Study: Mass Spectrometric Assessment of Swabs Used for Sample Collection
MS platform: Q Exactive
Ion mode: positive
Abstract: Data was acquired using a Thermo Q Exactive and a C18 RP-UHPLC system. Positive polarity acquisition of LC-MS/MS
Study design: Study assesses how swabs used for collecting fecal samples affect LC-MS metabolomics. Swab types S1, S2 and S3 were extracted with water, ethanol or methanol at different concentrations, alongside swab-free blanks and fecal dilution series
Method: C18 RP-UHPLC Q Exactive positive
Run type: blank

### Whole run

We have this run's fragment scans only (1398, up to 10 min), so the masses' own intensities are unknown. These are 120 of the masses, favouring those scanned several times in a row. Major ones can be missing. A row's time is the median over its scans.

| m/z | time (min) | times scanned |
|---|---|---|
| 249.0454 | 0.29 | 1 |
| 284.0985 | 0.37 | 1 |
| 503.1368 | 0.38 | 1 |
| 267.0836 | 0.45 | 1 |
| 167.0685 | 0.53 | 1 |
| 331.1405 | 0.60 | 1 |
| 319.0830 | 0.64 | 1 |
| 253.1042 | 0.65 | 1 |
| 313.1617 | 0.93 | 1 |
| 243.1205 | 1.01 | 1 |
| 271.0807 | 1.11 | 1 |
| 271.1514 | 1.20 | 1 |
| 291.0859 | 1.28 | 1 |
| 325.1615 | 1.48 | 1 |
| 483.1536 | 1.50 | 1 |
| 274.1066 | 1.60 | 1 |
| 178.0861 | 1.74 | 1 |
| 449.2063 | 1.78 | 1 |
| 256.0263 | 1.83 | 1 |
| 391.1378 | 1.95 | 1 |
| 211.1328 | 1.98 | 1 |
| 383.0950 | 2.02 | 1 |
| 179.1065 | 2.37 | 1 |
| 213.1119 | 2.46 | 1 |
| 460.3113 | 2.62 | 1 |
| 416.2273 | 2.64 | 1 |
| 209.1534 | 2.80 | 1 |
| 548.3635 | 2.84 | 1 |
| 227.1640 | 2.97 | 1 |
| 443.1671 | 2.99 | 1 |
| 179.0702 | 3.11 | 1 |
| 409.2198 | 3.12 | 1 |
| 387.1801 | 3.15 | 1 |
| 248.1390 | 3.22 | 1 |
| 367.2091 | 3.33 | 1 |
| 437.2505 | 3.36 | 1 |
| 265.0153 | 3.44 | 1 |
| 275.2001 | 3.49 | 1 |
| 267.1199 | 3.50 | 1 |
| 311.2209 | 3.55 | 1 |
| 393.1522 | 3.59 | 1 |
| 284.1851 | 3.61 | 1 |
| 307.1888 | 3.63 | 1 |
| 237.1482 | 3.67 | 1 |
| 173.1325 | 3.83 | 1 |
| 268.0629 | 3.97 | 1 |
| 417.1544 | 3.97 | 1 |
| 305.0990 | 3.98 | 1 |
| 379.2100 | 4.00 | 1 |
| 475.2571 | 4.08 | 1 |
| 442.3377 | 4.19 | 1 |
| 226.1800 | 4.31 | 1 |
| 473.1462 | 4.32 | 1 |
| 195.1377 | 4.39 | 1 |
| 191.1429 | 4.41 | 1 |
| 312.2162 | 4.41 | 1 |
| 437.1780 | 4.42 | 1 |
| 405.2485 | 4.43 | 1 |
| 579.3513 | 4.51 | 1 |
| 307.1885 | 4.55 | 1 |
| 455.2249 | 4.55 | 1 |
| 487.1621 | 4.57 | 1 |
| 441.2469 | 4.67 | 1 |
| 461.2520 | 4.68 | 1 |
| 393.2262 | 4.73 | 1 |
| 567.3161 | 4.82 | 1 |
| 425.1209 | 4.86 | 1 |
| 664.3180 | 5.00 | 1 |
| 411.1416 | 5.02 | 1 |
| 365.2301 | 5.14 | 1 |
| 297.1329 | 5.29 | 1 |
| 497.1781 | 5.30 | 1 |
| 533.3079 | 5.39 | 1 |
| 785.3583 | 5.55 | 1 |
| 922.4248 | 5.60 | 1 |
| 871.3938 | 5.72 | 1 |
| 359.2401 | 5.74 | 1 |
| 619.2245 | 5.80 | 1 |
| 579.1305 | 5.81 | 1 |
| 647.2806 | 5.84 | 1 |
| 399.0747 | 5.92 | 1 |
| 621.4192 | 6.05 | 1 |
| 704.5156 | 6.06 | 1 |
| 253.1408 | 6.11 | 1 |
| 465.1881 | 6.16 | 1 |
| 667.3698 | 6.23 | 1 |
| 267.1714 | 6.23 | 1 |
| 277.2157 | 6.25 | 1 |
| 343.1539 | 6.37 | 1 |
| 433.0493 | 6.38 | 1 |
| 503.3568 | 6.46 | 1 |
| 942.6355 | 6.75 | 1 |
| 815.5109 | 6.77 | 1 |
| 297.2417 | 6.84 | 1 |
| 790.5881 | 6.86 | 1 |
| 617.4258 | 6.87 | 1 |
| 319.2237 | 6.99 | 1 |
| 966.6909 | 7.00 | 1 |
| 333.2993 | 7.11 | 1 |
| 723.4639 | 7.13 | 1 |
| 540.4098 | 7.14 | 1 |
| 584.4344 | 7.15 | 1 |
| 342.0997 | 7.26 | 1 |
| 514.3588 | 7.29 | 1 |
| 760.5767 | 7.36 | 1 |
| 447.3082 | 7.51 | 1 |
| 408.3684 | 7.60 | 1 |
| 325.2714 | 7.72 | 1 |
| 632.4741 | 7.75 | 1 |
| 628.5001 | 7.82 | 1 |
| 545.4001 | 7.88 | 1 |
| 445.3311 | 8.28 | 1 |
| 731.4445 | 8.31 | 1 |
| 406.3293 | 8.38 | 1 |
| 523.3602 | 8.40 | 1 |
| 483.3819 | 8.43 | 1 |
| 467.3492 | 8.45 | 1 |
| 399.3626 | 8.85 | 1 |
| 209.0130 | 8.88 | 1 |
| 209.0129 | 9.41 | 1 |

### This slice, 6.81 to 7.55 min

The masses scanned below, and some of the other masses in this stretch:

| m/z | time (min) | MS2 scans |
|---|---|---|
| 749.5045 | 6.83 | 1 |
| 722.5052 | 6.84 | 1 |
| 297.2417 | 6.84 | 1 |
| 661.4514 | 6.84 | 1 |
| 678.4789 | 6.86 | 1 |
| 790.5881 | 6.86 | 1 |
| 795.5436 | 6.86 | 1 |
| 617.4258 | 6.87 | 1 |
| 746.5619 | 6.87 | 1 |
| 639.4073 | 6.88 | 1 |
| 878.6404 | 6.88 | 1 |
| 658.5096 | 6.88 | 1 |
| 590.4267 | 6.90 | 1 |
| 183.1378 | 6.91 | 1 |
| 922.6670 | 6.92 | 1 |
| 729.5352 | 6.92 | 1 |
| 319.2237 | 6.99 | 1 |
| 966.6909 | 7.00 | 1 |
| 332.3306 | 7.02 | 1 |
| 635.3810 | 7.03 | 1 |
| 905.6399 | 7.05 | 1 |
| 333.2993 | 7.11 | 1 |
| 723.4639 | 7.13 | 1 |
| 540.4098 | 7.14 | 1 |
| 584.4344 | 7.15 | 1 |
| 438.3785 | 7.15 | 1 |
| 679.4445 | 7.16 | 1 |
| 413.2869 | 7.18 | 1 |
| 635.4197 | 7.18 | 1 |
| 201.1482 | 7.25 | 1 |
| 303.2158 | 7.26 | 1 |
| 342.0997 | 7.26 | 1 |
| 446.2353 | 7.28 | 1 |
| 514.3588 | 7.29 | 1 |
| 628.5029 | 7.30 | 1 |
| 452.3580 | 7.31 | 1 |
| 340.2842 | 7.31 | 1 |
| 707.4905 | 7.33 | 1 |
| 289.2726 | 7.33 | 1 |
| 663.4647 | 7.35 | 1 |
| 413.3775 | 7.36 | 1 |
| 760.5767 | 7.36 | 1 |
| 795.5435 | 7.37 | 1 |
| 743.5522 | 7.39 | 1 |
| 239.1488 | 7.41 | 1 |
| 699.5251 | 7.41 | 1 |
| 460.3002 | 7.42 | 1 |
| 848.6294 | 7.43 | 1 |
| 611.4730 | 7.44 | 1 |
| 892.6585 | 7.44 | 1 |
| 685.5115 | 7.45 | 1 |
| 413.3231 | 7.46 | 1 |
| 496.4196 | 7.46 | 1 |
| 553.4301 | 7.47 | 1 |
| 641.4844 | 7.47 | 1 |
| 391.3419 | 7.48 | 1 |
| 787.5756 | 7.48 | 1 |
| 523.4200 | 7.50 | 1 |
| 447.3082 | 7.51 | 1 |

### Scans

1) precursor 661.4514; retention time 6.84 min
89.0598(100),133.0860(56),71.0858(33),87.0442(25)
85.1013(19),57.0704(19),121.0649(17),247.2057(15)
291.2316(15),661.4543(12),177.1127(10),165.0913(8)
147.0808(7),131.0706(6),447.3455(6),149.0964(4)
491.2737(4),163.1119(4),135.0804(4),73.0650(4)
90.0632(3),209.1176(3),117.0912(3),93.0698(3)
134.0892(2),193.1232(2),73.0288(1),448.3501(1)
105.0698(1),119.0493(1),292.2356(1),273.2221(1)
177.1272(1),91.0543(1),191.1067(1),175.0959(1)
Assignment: [M+H]+ of C35H64O11; a weak lead is CCCCCCCCCc1ccc(OCCOCCOCCOCCOCCOCCOCCOCCOCCOCCO)cc1 or something close to it. Estimated probability 0.52. Class: Phenol ethers.
Structure candidates for C35H64O11 [M+H]+, most likely first:
- CCCCCCCCCc1ccc(OCCOCCOCCOCCOCCOCCOCCOCCOCCOCCO)cc1, p=0.33
- CC(C)CC(C)CC(C)c1ccc(OCCOCCOCCOCCOCCOCCOCCOCCOCCOCCO)cc1, p=0.08
- CC(C)C(C)CC(C)(C)c1ccc(OCCOCCOCCOCCOCCOCCOCCOCCOCCOCCO)cc1, p=0.06
- CCCCCCC(C)(C)c1ccc(OCCOCCOCCOCCOCCOCCOCCOCCOCCOCCO)cc1, p=0.04
- CCCCCCCCCc1ccccc1OCCOCCOCCOCCOCCOCCOCCOCCOCCOCCO, p=0.03
- other, p=0.46
Annotated peaks:
- 661.4543 precursor
- 291.2316 C19H31O2+
- 247.2057 C17H27O+
- 177.1127 C8H17O4+
- 165.0913 C10H13O2+
- 149.0964 C10H13O+
- 147.0808 C10H11O+
- 133.0860 C6H13O3+
- 131.0706 C6H11O3+
- 121.0649 C8H9O+
- 89.0598 C4H9O2+
- 87.0442 C4H7O2+
- 85.1013 C6H13+
- 71.0858 C5H11+
- 57.0704 C4H9+

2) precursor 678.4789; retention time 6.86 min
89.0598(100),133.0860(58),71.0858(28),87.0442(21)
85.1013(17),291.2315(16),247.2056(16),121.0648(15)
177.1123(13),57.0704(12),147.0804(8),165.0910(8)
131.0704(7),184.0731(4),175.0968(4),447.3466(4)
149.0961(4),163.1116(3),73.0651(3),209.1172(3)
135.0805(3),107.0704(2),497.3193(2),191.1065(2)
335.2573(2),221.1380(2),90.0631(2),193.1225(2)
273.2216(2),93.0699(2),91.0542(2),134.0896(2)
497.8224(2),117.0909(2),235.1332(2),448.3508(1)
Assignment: Comes out with scan 1, and together they fit one molecule, C35H64O11, as [M+H]+ there and [M+NH4]+ here. [M+NH4]+ of C35H64O11; a weak lead is CCCCCCCCCc1ccc(OCCOCCOCCOCCOCCOCCOCCOCCOCCOCCO)cc1 or something close to it. Estimated probability 0.52.
Structure candidates for C35H64O11 [M+NH4]+, most likely first:
- CCCCCCCCCc1ccc(OCCOCCOCCOCCOCCOCCOCCOCCOCCOCCO)cc1, p=0.18
- CCCCCCC(C)(C)c1ccc(OCCOCCOCCOCCOCCOCCOCCOCCOCCOCCO)cc1, p=0.14
- CC(C)CC(C)CC(C)c1ccc(OCCOCCOCCOCCOCCOCCOCCOCCOCCOCCO)cc1, p=0.06
- other, p=0.62
Annotated peaks:
- 291.2315 C19H31O2+
- 247.2056 C17H27O+
- 177.1123 C8H17O4+
- 165.0910 C10H13O2+
- 147.0804 C10H11O+
- 133.0860 C6H13O3+
- 131.0704 C6H11O3+
- 121.0648 C8H9O+
- 89.0598 C4H9O2+
- 87.0442 C4H7O2+
- 85.1013 C6H13+
- 71.0858 C5H11+
- 57.0704 C4H9+

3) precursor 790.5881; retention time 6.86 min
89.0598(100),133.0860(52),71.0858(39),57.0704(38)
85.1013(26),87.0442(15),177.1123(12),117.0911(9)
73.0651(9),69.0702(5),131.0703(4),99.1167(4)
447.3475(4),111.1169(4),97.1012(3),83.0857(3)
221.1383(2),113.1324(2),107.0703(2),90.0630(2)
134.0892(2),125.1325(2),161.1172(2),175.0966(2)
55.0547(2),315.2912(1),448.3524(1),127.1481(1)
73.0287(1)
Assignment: Likely formula C39H80O14 ([M+NH4]+, ion C39H84NO14+). Estimated probability 0.90. Class: Organooxygen compounds.
Structure candidates for C39H80O14 [M+NH4]+, most likely first:
- CCCCCCCCCCCCCOCCOCCOCCOCCOCCOCCOCCOCCOCCOCCOCCOCCOCCO, p=0.26
- CC(C)CCCCCCCCCCOCCOCCOCCOCCOCCOCCOCCOCCOCCOCCOCCOCCOCCO, p=0.05
- other, p=0.69
Annotated peaks:
- 177.1123 C8H17O4+
- 133.0860 C6H13O3+
- 131.0703 C6H11O3+
- 117.0911 C6H13O2+
- 99.1167 C7H15+
- 89.0598 C4H9O2+
- 87.0442 C4H7O2+
- 85.1013 C6H13+
- 73.0651 C4H9O+
- 71.0858 C5H11+
- 69.0702 C5H9+
- 57.0704 C4H9+

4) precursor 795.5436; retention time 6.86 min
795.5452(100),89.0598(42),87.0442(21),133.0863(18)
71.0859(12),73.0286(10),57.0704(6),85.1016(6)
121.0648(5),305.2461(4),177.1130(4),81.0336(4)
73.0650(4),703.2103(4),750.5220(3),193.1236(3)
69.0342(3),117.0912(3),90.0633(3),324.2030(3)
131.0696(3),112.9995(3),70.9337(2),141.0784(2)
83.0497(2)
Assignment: Comes out with scan 3, and together they fit one molecule, C39H80O14, as [M+NH4]+ there and [M+Na]+ here. The ion is then C39H80NaO14+.
Annotated peaks:
- 795.5452 precursor
- 177.1130 C8H17O4+
- 133.0863 C6H13O3+
- 131.0696 C6H11O3+
- 121.0648 C8H9O+
- 117.0912 C6H13O2+
- 89.0598 C4H9O2+
- 87.0442 C4H7O2+
- 85.1016 C6H13+
- 83.0497 C5H7O+
- 81.0336 C5H5O+
- 73.0650 C4H9O+
- 73.0286 C3H5O2+
- 71.0859 C5H11+
- 69.0342 C4H5O+
- 57.0704 C4H9+

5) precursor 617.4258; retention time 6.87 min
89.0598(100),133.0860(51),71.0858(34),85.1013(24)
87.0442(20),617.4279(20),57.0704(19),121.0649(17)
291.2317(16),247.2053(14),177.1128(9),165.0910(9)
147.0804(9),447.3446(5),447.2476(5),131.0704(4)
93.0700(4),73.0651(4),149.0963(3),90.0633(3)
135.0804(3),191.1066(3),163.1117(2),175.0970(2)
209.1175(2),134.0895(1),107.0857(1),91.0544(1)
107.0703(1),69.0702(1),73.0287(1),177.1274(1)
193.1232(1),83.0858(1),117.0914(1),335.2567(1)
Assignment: [M+H]+ of C33H60O10, probably Nonoxynol-9, CCCCCCCCCc1ccc(OCCOCCOCCOCCOCCOCCOCCOCCOCCO)cc1. Estimated probability 0.75. Class: Phenol ethers.
Structure candidates for C33H60O10 [M+H]+, most likely first:
- Nonoxynol-9, CCCCCCCCCc1ccc(OCCOCCOCCOCCOCCOCCOCCOCCOCCO)cc1, p=0.75
- CCC(C)CC(C)(CC)c1ccc(OCCOCCOCCOCCOCCOCCOCCOCCOCCO)cc1, p=0.04
- other, p=0.21
Annotated peaks:
- 617.4279 precursor
- 291.2317 C19H31O2+ from *CCOCCOc1ccc(CCCCCCCCC)cc1
- 247.2053 C17H27O+ from *CCOc1ccc(CCCCCCCCC)cc1
- 177.1128 C8H17O4+ from *CCOCCOCCOCCO
- 165.0910 C10H13O2+
- 147.0804 C10H11O+
- 133.0860 C6H13O3+ from *CCOCCOCCO
- 131.0704 C6H11O3+
- 121.0649 C8H9O+
- 93.0700 C7H9+
- 89.0598 C4H9O2+ from *CCOCCO
- 87.0442 C4H7O2+
- 85.1013 C6H13+ from *CCCCCC
- 71.0858 C5H11+ from *CCCCC
- 57.0704 C4H9+ from *CCCC

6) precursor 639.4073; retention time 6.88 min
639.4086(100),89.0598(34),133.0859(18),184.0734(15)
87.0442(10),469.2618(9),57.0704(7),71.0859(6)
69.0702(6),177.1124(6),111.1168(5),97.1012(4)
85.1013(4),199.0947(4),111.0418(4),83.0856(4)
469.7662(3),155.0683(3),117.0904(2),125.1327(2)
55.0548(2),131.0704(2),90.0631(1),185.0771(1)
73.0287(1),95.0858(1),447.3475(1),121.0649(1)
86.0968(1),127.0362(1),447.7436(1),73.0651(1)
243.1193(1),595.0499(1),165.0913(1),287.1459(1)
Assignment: Appears at about the same time as scan 5, and together they fit one molecule, C33H60O10, as [M+H]+ there and [M+Na]+ here. Without that clue: By mass alone: 133.0859 C6H13O3+, 125.1327 C9H17+, 111.1168 C8H15+, 97.1012 C7H13+, 89.0598 C4H9O2+, 87.0442 C4H7O2+, 85.1013 C6H13+, 83.0856 C6H11+, 71.0859 C5H11+, 69.0702 C5H9+, 57.0704 C4H9+. Often a marker: 133.0859 (polyethylene glycol unit), 89.0598 (polyethylene glycol unit); isomers are possible. Tentative formulas, best first: C33H60NaO10+, score 0.18. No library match.

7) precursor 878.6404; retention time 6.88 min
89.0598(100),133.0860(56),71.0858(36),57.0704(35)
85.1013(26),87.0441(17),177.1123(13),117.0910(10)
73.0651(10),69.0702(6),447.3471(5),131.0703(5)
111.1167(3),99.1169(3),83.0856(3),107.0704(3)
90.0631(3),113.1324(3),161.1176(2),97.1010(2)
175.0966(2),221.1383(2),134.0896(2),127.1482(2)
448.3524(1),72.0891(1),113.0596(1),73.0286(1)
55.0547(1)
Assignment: [M+NH4]+ of C43H88O16; a weak lead is CCCCCCCCCCCCCOCCOCCOCCOCCOCCOCCOCCOCCOCCOCCOCCOCCOCCOCCOCCO or something close to it. Estimated probability 0.51. Class: Organooxygen compounds.
Structure candidates for C43H88O16 [M+NH4]+, most likely first:
- CCCCCCCCCCCCCOCCOCCOCCOCCOCCOCCOCCOCCOCCOCCOCCOCCOCCOCCOCCO, p=0.28
- CC(C)CCCCCCCCCCOCCOCCOCCOCCOCCOCCOCCOCCOCCOCCOCCOCCOCCOCCOCCO, p=0.07
- other, p=0.65
Annotated peaks:
- 447.3471 C28H47O4+
- 177.1123 C8H17O4+
- 133.0860 C6H13O3+
- 131.0703 C6H11O3+
- 117.0910 C6H13O2+
- 89.0598 C4H9O2+
- 87.0441 C4H7O2+
- 85.1013 C6H13+
- 73.0651 C4H9O+
- 71.0858 C5H11+
- 69.0702 C5H9+
- 57.0704 C4H9+

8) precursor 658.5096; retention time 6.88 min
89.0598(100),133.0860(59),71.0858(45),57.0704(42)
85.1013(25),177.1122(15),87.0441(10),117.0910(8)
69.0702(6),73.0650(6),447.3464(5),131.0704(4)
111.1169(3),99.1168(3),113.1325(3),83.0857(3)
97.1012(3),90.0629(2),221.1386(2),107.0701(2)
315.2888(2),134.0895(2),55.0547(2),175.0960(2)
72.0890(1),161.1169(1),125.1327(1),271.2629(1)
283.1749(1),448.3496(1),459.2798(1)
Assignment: [M+NH4]+ of C33H68O11; a weak lead is C13-Alcohol-10-ethoxylate, CCCCCCCCCCCCCOCCOCCOCCOCCOCCOCCOCCOCCOCCOCCO or something close to it. Estimated probability 0.53. Class: Organooxygen compounds.
Structure candidates for C33H68O11 [M+NH4]+, most likely first:
- C13-Alcohol-10-ethoxylate, CCCCCCCCCCCCCOCCOCCOCCOCCOCCOCCOCCOCCOCCOCCO, p=0.38
- CC(C)CCCCCCCCCCOCCOCCOCCOCCOCCOCCOCCOCCOCCOCCO, p=0.04
- other, p=0.58
Annotated peaks:
- 177.1122 C8H17O4+
- 133.0860 C6H13O3+
- 117.0910 C6H13O2+
- 89.0598 C4H9O2+
- 87.0441 C4H7O2+
- 85.1013 C6H13+
- 73.0650 C4H9O+
- 71.0858 C5H11+
- 69.0702 C5H9+
- 57.0704 C4H9+

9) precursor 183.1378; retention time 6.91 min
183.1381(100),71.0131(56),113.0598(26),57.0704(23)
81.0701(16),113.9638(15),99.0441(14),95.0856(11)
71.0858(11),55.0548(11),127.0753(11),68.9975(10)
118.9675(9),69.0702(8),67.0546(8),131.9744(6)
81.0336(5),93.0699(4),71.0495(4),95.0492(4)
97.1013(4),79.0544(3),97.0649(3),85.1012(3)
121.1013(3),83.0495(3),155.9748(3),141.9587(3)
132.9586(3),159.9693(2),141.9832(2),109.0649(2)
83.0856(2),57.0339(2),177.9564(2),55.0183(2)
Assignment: Likely formula C11H18O2 ([M+H]+, ion C11H19O2+). Estimated probability 0.94.
Structure candidates for C11H18O2 [M+H]+, most likely first:
- 2-hexyl-2,3-dihydropyran-4-one, CCCCCCC1CC(=O)C=CO1, p=0.18
- 4-hexyl-3-hydroxycyclopent-2-en-1-one, CCCCCCC1CC(=O)C=C1O, p=0.04
- 3-methyl-2-pentyl-2,3-dihydropyran-4-one, CCCCCC1OC=CC(=O)C1C, p=0.04
- 2-methyl-2-pentyl-3H-pyran-4-one, CCCCCC1(C)CC(=O)C=CO1, p=0.04
- other, p=0.70
Annotated peaks:
- 183.1381 precursor
- 127.0753 C7H11O2+ (C4H8 lost)
- 121.1013 C9H13+ (C2H6O2 lost)
- 113.0598 C6H9O2+ (C5H10 lost)
- 109.0649 C7H9O+ (C4H10O lost)
- 99.0441 C5H7O2+ (C6H12 lost)
- 97.1013 C7H13+ (C4H6O2 lost)
- 97.0649 C6H9O+ (C5H10O lost)
- 95.0856 C7H11+ (C4H8O2 lost)
- 95.0492 C6H7O+ (C5H12O lost)
- 93.0699 C7H9+ (C4H10O2 lost)
- 85.1012 C6H13+ (C5H6O2 lost)
- 83.0856 C6H11+
- 83.0495 C5H7O+
- 81.0701 C6H9+
- 81.0336 C5H5O+
- 79.0544 C6H7+
- 71.0858 C5H11+
- 71.0495 C4H7O+
- 71.0131 C3H3O2+
- 69.0702 C5H9+
- 68.9975 C3HO2+
- 67.0546 C5H7+
- 57.0704 C4H9+
- 57.0339 C3H5O+
- 55.0548 C4H7+

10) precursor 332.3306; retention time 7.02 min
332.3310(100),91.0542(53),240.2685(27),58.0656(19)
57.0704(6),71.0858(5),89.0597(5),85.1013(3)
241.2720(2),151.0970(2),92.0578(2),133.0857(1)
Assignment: Ion formula C23H42N+; adduct and structure open. Estimated probability 1.00. Class: Benzene and substituted derivatives.
Annotated peaks:
- 332.3310 precursor
- 240.2685 C16H34N+ (C7H8 lost)
- 91.0542 C7H7+
- 85.1013 C6H13+
- 71.0858 C5H11+
- 58.0656 C3H8N+
- 57.0704 C4H9+

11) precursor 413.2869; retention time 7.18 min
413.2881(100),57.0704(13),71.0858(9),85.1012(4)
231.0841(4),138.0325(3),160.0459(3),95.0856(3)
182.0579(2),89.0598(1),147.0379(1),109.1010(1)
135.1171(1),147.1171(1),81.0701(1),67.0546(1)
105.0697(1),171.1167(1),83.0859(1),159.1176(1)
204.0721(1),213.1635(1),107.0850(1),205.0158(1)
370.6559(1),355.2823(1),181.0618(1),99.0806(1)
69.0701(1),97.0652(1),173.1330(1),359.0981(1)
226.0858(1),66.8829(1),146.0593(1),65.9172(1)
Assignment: Likely formula C21H42O6 ([M+Na]+, ion C21H42NaO6+). Estimated probability 0.97.
Structure candidates for C21H42O6 [M+Na]+, most likely first:
- 2-[2-[2-(2-tridecoxyethoxy)ethoxy]ethoxy]acetic acid, CCCCCCCCCCCCCOCCOCCOCCOCC(=O)O, p=0.29
- other, p=0.71
Annotated peaks:
- 413.2881 precursor
- 355.2823 C19H40NaO4+ (C2H2O2 lost)
- 231.0841 C8H16NaO6+
- 213.1635 C16H21+
- 173.1330 C13H17+
- 171.1167 C13H15+
- 159.1176 C12H15+
- 147.1171 C11H15+
- 135.1171 C10H15+
- 109.1010 C8H13+
- 107.0850 C8H11+
- 105.0697 C8H9+
- 99.0806 C6H11O+
- 97.0652 C6H9O+
- 95.0856 C7H11+
- 85.1012 C6H13+
- 83.0859 C6H11+
- 81.0701 C6H9+
- 71.0858 C5H11+
- 69.0701 C5H9+
- 67.0546 C5H7+
- 57.0704 C4H9+

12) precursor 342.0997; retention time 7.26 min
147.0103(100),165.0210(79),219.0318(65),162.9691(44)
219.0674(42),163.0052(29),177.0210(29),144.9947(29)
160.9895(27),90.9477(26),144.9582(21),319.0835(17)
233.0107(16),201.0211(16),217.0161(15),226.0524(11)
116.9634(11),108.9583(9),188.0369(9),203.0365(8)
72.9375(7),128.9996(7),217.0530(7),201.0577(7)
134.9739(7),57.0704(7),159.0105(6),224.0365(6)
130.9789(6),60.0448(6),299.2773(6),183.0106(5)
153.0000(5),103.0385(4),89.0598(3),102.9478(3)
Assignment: By mass alone: 60.0448 C2H6NO+, 57.0704 C4H9+. Formula: undetermined. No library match.

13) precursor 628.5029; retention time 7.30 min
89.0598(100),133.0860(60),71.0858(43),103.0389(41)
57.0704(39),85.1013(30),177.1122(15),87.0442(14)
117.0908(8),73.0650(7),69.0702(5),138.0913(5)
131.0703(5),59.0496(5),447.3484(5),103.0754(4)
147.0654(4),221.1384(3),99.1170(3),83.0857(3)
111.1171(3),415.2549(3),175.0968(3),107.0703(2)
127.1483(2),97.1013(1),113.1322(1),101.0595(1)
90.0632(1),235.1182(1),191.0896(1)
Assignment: By mass alone: 138.0913 C8H12NO+, 133.0860 C6H13O3+, 117.0908 C6H13O2+, 103.0389 C4H7O3+, 89.0598 C4H9O2+, 87.0442 C4H7O2+, 85.1013 C6H13+, 73.0650 C4H9O+, 71.0858 C5H11+, 69.0702 C5H9+, 57.0704 C4H9+. Often a marker: 133.0860 (polyethylene glycol unit), 89.0598 (polyethylene glycol unit); isomers are possible. Formula: undetermined. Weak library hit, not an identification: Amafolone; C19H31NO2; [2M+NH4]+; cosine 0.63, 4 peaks.

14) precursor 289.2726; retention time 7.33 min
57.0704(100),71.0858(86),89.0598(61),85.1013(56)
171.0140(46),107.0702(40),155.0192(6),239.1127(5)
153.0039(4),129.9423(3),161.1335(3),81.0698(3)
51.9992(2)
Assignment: Likely formula C17H36O3 ([M+H]+, ion C17H37O3+). Estimated probability 0.97. Class: Organooxygen compounds.
Structure candidates for C17H36O3 [M+H]+, most likely first:
- 2-(2-tridecoxyethoxy)ethanol, CCCCCCCCCCCCCOCCOCCO, p=0.27
- other, p=0.73
Annotated peaks:
- 107.0702 C4H11O3+
- 85.1013 C6H13+
- 71.0858 C5H11+
- 57.0704 C4H9+

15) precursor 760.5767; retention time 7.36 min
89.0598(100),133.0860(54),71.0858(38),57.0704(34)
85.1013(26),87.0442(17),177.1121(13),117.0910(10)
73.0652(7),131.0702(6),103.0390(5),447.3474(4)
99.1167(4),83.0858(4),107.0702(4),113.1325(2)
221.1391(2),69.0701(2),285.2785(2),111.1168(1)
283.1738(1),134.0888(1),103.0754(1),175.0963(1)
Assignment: [M+NH4]+ of C38H78O13; a weak lead is CCCCCCCCCCCCCCOCCOCCOCCOCCOCCOCCOCCOCCOCCOCCOCCOCCO or something close to it. Estimated probability 0.53. Class: Organooxygen compounds.
Annotated peaks:
- 177.1121 C8H17O4+
- 133.0860 C6H13O3+
- 131.0702 C6H11O3+
- 117.0910 C6H13O2+
- 103.0390 C4H7O3+
- 99.1167 C7H15+
- 89.0598 C4H9O2+
- 87.0442 C4H7O2+
- 85.1013 C6H13+
- 73.0652 C4H9O+
- 71.0858 C5H11+
- 57.0704 C4H9+

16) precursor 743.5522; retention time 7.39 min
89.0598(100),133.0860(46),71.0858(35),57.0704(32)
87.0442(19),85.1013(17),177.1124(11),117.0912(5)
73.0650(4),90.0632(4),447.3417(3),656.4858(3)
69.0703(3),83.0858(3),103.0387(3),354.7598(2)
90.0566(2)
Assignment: Comes out with scan 15, and the two masses fit one molecule, C38H78O13, as [M+NH4]+ there and [M+H]+ here. So this ion is probably C38H79O13+.
Structure candidates for C38H78O13 [M+H]+, most likely first:
- CCCCCCCCCCCCCCOCCOCCOCCOCCOCCOCCOCCOCCOCCOCCOCCOCCO, p=0.48
- other, p=0.52
Annotated peaks:
- 177.1124 C8H17O4+
- 133.0860 C6H13O3+
- 117.0912 C6H13O2+
- 89.0598 C4H9O2+
- 87.0442 C4H7O2+
- 85.1013 C6H13+
- 73.0650 C4H9O+
- 71.0858 C5H11+
- 57.0704 C4H9+

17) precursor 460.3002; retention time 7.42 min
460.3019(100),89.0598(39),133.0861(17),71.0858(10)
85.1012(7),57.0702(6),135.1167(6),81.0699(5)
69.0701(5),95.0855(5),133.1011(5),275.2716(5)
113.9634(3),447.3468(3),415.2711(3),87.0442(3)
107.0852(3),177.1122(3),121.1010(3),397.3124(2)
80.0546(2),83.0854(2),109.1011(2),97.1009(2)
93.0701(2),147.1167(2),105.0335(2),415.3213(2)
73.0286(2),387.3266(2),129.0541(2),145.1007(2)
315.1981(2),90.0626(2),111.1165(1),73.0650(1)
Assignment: By mass alone: 147.1167 C11H15+, 135.1167 C10H15+, 133.1011 C10H13+, 133.0861 C6H13O3+, 121.1010 C9H13+, 109.1011 C8H13+, 107.0852 C8H11+, 97.1009 C7H13+, 95.0855 C7H11+, 93.0701 C7H9+, 89.0598 C4H9O2+, 87.0442 C4H7O2+, 85.1012 C6H13+, 83.0854 C6H11+, 81.0699 C6H9+, 71.0858 C5H11+, 69.0701 C5H9+, 57.0702 C4H9+. Often a marker: 133.0861 (polyethylene glycol unit), 89.0598 (polyethylene glycol unit); isomers are possible. Formula: undetermined. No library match.

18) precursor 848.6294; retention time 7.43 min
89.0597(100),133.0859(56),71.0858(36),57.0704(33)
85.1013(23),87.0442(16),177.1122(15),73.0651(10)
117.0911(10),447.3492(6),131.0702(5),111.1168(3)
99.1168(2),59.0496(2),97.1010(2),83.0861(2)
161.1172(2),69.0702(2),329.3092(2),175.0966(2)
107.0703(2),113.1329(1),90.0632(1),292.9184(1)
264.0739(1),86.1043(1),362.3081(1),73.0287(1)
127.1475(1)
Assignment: Likely formula C42H86O15 ([M+NH4]+, ion C42H90NO15+). Estimated probability 0.96. Class: Organooxygen compounds.
Annotated peaks:
- 177.1122 C8H17O4+
- 133.0859 C6H13O3+
- 131.0702 C6H11O3+
- 117.0911 C6H13O2+
- 89.0597 C4H9O2+
- 87.0442 C4H7O2+
- 85.1013 C6H13+
- 73.0651 C4H9O+
- 71.0858 C5H11+
- 57.0704 C4H9+

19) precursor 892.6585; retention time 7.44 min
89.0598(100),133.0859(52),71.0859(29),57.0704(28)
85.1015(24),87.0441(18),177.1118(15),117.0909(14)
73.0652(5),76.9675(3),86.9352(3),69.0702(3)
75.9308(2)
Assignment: Likely formula C44H90O16 ([M+NH4]+, ion C44H94NO16+). Estimated probability 0.93. Class: Organooxygen compounds.
Annotated peaks:
- 177.1118 C8H17O4+
- 133.0859 C6H13O3+
- 117.0909 C6H13O2+
- 89.0598 C4H9O2+
- 87.0441 C4H7O2+
- 85.1015 C6H13+
- 73.0652 C4H9O+
- 71.0859 C5H11+
- 57.0704 C4H9+

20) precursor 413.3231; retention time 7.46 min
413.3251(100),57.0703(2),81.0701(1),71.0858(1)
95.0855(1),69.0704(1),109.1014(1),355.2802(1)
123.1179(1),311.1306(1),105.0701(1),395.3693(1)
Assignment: [M+Na]+ of C22H46O5; a weak lead is 2-[2-[2-(2-tetradecoxyethoxy)ethoxy]ethoxy]ethanol, CCCCCCCCCCCCCCOCCOCCOCCOCCO or something close to it. Estimated probability 0.59. Class: Organooxygen compounds. Another ion of the same compound would help confirm this.
Annotated peaks:
- 413.3251 precursor
- 109.1014 C8H13+
- 105.0701 C8H9+
- 95.0855 C7H11+
- 81.0701 C6H9+
- 71.0858 C5H11+
- 69.0704 C5H9+
- 57.0703 C4H9+

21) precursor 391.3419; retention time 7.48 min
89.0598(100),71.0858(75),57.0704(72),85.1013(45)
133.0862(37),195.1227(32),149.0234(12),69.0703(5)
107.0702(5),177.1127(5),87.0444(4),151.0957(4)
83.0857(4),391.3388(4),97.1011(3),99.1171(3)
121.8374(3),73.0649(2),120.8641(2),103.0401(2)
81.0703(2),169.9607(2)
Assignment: Appears at about the same time as scan 20, and together they fit one molecule, C22H46O5, as [M+Na]+ there and [M+H]+ here. [M+H]+ of C22H46O5; a weak lead is 2-[2-[2-(2-tetradecoxyethoxy)ethoxy]ethoxy]ethanol, CCCCCCCCCCCCCCOCCOCCOCCOCCO or something close to it. Estimated probability 0.65. Class: Organooxygen compounds.
Annotated peaks:
- 391.3388 precursor
- 195.1227 C8H19O5+
- 107.0702 C4H11O3+
- 85.1013 C6H13+
- 71.0858 C5H11+
- 69.0703 C5H9+
- 57.0704 C4H9+

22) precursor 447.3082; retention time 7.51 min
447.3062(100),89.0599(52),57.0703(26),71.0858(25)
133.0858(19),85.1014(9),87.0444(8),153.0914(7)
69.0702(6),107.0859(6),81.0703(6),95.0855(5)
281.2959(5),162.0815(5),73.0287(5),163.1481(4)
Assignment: By mass alone: 163.1481 C12H19+, 153.0914 C9H13O2+, 133.0858 C6H13O3+, 107.0859 C8H11+, 95.0855 C7H11+, 89.0599 C4H9O2+, 87.0444 C4H7O2+, 85.1014 C6H13+, 81.0703 C6H9+, 73.0287 C3H5O2+, 71.0858 C5H11+, 69.0702 C5H9+, 57.0703 C4H9+. Often a marker: 133.0858 (polyethylene glycol unit), 89.0599 (polyethylene glycol unit); isomers are possible. Tentative formulas, best first: C25H44NaO5+, score 0.10. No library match.

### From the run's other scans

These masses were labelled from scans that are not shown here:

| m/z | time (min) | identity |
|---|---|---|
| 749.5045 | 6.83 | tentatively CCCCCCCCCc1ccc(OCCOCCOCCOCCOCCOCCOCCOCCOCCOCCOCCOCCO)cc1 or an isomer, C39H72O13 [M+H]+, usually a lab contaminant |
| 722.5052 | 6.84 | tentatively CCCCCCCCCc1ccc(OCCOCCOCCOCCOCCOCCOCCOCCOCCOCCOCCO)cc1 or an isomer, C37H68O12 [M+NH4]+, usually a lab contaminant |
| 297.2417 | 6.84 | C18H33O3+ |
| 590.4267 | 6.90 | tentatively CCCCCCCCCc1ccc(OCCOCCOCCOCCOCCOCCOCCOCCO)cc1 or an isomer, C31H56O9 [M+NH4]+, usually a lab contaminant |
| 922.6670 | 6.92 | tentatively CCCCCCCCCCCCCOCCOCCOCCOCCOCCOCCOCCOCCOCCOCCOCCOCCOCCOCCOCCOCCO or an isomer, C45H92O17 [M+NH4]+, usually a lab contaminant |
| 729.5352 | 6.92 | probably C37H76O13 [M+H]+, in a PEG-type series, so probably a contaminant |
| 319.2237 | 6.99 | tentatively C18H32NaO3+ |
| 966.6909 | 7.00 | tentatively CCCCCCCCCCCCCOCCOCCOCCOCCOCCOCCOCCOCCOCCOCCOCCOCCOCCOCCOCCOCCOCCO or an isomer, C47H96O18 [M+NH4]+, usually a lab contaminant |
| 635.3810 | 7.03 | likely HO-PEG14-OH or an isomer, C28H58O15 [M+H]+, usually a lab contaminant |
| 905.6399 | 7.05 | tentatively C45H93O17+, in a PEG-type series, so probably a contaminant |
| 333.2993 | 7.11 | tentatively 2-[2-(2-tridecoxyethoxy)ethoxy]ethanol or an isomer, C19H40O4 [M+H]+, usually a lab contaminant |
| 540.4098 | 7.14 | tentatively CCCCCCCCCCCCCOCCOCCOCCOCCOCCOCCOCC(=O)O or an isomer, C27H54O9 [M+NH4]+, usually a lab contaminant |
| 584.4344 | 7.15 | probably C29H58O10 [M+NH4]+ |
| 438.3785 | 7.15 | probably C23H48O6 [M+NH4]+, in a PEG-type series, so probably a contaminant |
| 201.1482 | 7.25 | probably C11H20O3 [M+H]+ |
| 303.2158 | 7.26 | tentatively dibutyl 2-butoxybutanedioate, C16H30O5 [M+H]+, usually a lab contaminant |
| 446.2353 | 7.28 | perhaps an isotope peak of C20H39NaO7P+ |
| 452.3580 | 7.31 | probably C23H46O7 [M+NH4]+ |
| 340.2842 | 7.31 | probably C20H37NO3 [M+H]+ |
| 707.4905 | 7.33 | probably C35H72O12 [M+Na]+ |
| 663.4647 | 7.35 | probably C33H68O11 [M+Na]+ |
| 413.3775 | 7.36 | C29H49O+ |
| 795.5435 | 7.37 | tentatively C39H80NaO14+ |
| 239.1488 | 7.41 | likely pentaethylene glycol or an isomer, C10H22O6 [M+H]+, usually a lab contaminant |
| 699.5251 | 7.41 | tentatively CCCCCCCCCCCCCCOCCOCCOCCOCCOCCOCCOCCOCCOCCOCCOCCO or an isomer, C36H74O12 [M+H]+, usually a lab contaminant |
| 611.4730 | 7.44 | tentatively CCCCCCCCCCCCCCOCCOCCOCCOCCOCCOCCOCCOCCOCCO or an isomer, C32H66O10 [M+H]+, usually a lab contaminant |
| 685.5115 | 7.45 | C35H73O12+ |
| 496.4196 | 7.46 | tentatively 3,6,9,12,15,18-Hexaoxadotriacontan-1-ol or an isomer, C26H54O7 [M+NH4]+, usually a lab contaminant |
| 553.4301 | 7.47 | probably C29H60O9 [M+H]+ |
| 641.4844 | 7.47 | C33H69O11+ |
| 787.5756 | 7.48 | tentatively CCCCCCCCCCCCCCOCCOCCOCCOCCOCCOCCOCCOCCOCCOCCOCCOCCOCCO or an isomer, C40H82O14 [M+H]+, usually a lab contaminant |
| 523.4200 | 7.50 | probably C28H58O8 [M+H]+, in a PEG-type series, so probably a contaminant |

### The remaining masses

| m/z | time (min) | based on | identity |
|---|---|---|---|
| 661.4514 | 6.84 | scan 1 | tentatively CCCCCCCCCc1ccc(OCCOCCOCCOCCOCCOCCOCCOCCOCCOCCO)cc1 or an isomer, C35H64O11 [M+H]+, usually a lab contaminant |
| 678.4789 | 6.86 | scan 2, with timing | probably [M+NH4]+ of the molecule that gives 661.4514 (C35H64O11), usually a lab contaminant |
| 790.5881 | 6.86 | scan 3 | probably C39H80O14 [M+NH4]+, in a PEG-type series, so probably a contaminant |
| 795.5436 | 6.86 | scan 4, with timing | probably [M+Na]+ of the molecule that gives 790.5881 (C39H80O14), in a PEG-type series, so probably a contaminant |
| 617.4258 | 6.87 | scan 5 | likely Nonoxynol-9, C33H60O10 [M+H]+, usually a lab contaminant |
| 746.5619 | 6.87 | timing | probably [M+NH4]+ of the molecule that gives 729.5352 (C37H76O13), in a PEG-type series, so probably a contaminant |
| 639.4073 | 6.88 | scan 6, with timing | probably [M+Na]+ of the molecule that gives 617.4258 (likely Nonoxynol-9), usually a lab contaminant |
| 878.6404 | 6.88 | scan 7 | tentatively CCCCCCCCCCCCCOCCOCCOCCOCCOCCOCCOCCOCCOCCOCCOCCOCCOCCOCCOCCO or an isomer, C43H88O16 [M+NH4]+, usually a lab contaminant |
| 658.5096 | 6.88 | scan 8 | tentatively C13-Alcohol-10-ethoxylate or an isomer, C33H68O11 [M+NH4]+, usually a lab contaminant |
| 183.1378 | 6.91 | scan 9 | probably C11H18O2 [M+H]+ |
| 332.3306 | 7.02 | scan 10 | C23H42N+ |
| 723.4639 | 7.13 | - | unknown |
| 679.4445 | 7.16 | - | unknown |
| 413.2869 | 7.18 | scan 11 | probably C21H42O6 [M+Na]+ |
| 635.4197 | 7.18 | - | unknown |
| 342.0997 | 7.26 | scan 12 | unknown |
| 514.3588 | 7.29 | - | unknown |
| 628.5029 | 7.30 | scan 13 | unknown |
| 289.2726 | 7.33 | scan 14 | probably C17H36O3 [M+H]+, in a PEG-type series, so probably a contaminant |
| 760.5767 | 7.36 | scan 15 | tentatively CCCCCCCCCCCCCCOCCOCCOCCOCCOCCOCCOCCOCCOCCOCCOCCOCCO or an isomer, C38H78O13 [M+NH4]+, usually a lab contaminant |
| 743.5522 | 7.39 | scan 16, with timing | probably [M+H]+ of the molecule that gives 760.5767 (C38H78O13), usually a lab contaminant |
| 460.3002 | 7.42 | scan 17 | unknown |
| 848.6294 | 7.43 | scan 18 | probably C42H86O15 [M+NH4]+ |
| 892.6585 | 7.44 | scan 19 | probably C44H90O16 [M+NH4]+ |
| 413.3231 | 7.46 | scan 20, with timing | probably [M+Na]+ of the molecule that gives 391.3419 (C22H46O5), usually a lab contaminant |
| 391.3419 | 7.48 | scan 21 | tentatively 2-[2-[2-(2-tetradecoxyethoxy)ethoxy]ethoxy]ethanol or an isomer, C22H46O5 [M+H]+, usually a lab contaminant |
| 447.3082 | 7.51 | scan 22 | unknown |

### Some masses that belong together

- At 6.84 min, 2 masses probably come from one molecule, tentatively CCCCCCCCCc1ccc(OCCOCCOCCOCCOCCOCCOCCOCCOCCOCCO)cc1 or an isomer (C35H64O11), usually a lab contaminant: 661.4514 [M+H]+ and 678.4789 [M+NH4]+.
- At 6.86 min, 2 masses probably come from one molecule, C39H80O14, in a PEG-type series, so probably a contaminant: 790.5881 [M+NH4]+ and 795.5436 [M+Na]+.
- At 6.87 min, 2 masses probably come from one molecule, likely Nonoxynol-9 (C33H60O10), usually a lab contaminant: 617.4258 [M+H]+ and 639.4073 [M+Na]+.
- At 6.92 min, 2 masses probably come from one molecule, C37H76O13, in a PEG-type series, so probably a contaminant: 729.5352 [M+H]+ and 746.5619 [M+NH4]+.
- At 7.36 min, 2 masses probably come from one molecule, tentatively CCCCCCCCCCCCCCOCCOCCOCCOCCOCCOCCOCCOCCOCCOCCOCCOCCO or an isomer (C38H78O13), usually a lab contaminant: 760.5767 [M+NH4]+ and 743.5522 [M+H]+.
- At 7.48 min, 2 masses probably come from one molecule, tentatively 2-[2-[2-(2-tetradecoxyethoxy)ethoxy]ethoxy]ethanol or an isomer (C22H46O5), usually a lab contaminant: 391.3419 [M+H]+ and 413.3231 [M+Na]+.